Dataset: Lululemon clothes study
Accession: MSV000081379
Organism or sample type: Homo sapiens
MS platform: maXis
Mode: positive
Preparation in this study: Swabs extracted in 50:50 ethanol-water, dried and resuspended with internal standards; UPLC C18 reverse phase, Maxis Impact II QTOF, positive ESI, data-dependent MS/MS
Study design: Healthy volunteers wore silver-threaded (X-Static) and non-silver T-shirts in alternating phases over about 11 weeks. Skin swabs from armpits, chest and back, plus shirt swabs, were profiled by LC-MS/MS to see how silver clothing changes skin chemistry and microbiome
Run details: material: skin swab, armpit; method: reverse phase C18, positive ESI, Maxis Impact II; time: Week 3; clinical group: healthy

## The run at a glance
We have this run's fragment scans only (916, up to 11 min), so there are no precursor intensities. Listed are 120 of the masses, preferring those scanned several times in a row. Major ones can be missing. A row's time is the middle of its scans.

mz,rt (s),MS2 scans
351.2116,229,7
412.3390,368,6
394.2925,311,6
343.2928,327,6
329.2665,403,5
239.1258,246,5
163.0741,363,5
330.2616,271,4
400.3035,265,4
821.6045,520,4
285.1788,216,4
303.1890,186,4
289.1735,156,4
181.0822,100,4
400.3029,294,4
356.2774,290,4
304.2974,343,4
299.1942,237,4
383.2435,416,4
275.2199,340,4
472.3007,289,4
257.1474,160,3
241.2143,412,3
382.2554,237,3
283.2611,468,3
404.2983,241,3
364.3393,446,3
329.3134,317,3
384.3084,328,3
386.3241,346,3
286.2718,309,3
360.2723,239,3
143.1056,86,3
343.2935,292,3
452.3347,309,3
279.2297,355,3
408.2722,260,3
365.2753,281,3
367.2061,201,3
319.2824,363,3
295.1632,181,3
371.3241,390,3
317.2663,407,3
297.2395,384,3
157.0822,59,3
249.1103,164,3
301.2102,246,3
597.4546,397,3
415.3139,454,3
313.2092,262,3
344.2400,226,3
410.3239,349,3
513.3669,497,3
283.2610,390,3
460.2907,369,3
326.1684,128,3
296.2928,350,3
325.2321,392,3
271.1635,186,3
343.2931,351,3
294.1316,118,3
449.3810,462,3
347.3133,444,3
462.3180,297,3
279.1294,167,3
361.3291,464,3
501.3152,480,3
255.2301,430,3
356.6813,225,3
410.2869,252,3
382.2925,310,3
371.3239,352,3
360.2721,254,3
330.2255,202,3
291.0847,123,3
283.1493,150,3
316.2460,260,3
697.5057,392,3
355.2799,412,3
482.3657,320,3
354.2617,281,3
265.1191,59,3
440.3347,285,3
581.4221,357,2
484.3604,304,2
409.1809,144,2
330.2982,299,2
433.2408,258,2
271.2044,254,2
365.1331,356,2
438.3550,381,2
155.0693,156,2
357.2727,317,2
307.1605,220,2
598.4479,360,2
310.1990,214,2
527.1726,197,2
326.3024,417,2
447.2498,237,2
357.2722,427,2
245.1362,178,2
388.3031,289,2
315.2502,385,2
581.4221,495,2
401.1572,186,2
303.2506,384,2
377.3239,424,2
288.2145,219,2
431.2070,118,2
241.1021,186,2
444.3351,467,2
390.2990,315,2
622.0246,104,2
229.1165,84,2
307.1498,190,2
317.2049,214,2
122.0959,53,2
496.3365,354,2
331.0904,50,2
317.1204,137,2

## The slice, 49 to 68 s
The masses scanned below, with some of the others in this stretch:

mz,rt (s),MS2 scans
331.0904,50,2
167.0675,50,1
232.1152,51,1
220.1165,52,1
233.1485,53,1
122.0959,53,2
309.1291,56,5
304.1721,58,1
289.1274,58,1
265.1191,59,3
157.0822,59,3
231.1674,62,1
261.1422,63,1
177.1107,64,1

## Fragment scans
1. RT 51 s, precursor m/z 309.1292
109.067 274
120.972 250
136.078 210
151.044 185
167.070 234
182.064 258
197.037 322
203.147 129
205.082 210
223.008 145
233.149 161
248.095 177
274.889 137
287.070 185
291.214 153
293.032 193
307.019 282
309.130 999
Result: Ion formula probably C14H22NaO6+. This ion alone may not settle the call. Some main peaks are unassigned, so the spectrum may be mixed.

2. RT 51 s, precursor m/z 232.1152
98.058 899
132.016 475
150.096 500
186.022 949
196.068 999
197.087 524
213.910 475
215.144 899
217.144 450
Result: Ion formula probably C10H18NO5+. This scan alone may not settle the call. Some main peaks are unassigned, so the spectrum may be mixed.

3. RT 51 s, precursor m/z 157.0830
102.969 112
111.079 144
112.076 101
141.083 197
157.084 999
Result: Ion formula probably C6H14NaO3+. This scan alone may not settle the call.

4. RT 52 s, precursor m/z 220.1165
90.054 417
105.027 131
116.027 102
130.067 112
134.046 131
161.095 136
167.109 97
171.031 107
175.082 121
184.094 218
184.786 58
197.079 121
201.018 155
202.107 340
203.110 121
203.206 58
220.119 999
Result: [M+H]+ of C9H17NO5; a weak lead is pantothenic acid, CC(C)(CO)C(O)C(=O)NCCC(=O)O or something close to it.

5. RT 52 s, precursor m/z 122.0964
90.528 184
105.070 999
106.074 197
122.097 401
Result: The ion is C8H12N+. Class: Benzene and substituted derivatives.
Peak assignments:
- 105.070: C8H9+ (NH3 lost)
- 122.097: C8H12N+ precursor

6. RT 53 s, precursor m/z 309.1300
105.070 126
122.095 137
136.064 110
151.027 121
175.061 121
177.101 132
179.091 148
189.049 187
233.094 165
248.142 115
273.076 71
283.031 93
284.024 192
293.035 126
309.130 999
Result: Ion formula probably C14H22NaO6+. This ion alone may not settle the call.

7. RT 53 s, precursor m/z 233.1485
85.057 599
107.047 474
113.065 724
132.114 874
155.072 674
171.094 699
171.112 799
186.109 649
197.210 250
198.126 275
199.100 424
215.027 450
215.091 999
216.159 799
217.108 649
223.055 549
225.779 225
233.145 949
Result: Ion formula probably C10H21N2O4+. This scan alone may not settle the call.

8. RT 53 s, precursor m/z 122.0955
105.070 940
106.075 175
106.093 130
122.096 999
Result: The ion is C8H12N+.
Peak assignments:
- 105.070: C8H9+ (NH3 lost)
- 122.096: C8H12N+ precursor

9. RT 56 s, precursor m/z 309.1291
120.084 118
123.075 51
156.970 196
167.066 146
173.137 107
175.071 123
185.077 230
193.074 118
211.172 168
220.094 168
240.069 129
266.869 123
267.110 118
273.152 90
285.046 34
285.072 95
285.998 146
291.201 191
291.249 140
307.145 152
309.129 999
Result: Ion formula probably C14H22NaO6+. This ion alone may not settle the call. Some main peaks are unassigned, so the spectrum may be mixed.

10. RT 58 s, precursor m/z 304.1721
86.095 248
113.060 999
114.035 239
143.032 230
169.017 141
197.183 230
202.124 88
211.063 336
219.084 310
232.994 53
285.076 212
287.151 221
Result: Ion formula probably C14H26NO6+. This scan alone may not settle the call.
Peak assignments:
- 113.060: C6H9O2+
- 143.032: C6H7O4+
- 202.124: C13H16NO+
- 219.084: C9H15O6+ (C5H11N lost)
- 287.151: C14H23O6+ (NH3 lost)

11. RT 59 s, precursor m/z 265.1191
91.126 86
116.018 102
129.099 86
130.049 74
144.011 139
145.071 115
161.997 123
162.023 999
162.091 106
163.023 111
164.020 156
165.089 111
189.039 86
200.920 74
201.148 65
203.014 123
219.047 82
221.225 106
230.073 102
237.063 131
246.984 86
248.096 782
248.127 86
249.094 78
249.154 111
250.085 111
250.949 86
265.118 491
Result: Tentative formulas, best first: C10H21N2O4S+, score 0.30.

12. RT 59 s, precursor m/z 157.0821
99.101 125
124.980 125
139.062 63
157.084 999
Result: Ion formula probably C6H14NaO3+. This scan alone may not settle the call.

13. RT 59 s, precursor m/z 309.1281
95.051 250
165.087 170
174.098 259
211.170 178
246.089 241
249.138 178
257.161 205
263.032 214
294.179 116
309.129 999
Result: Ion formula probably C14H22NaO6+. This ion alone may not settle the call.

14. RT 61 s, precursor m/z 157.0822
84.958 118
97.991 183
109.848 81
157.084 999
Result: Ion formula probably C6H14NaO3+. This scan alone may not settle the call.

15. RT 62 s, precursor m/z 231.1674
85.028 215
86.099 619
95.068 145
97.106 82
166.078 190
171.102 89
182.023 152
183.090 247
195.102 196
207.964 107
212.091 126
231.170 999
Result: Ion formula probably C11H23N2O3+. This scan alone may not settle the call. Some main peaks are unassigned, so the spectrum may be mixed.

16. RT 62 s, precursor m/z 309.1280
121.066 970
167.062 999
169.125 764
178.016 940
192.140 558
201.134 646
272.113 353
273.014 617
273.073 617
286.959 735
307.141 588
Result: Ion formula probably C14H22NaO6+. This ion alone may not settle the call.

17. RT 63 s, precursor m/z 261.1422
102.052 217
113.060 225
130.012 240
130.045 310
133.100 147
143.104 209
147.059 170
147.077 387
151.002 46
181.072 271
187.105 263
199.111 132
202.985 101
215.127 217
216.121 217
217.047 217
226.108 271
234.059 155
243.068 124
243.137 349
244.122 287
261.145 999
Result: Ion formula probably C11H21N2O5+. This scan alone may not settle the call.

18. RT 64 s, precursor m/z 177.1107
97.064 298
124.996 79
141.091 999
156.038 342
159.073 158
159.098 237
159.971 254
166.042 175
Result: Ion formula probably C8H17O4+.
Peak assignments:
- 97.064: C6H9O+
- 141.091: C8H13O2+ (2 H2O lost)
Possible structures for C8H16O4 [M+H]+ (probability):
- 2,3,5,6-tetramethyl-1,4-dioxane-2,5-diol, CC1OC(C)(O)C(C)OC1(C)O: 14%
- 2-(hydroxymethyl)-2,4,5-trimethyloxolane-3,4-diol, CC1OC(C)(CO)C(O)C1(C)O: 3%
- something else: 83%

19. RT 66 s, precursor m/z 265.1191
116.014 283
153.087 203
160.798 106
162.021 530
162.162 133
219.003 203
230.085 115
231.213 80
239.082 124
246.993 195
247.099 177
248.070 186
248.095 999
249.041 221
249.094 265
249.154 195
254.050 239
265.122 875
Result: Ion formula probably C10H21N2O4S+. This scan alone may not settle the call.
Peak assignments:
- 153.087: C4H13N2O4+
- 162.021: C5H8NO3S+
- 230.085: C10H16NO3S+ (H2O + NH3 lost)
- 248.095: C10H18NO4S+ (NH3 lost)
- 265.122: C10H21N2O4S+ precursor

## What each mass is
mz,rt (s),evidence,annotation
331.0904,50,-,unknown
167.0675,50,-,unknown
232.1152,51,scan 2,tentatively C10H18NO5+ (the spectrum may be mixed)
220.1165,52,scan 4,"tentatively pantothenic acid or an isomer, C9H17NO5 [M+H]+"
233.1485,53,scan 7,tentatively C10H21N2O4+
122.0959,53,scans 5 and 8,C8H12N+
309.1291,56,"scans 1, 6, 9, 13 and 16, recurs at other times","tentatively C14H22NaO6+ (the spectrum may be mixed) (perhaps background, or a peak's tail)"
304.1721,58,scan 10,tentatively C14H26NO6+
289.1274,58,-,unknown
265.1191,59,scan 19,tentatively C10H21N2O4S+
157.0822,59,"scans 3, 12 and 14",tentatively C6H14NaO3+
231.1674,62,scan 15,tentatively C11H23N2O3+ (the spectrum may be mixed)
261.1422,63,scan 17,tentatively C11H21N2O5+
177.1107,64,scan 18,tentatively C8H17O4+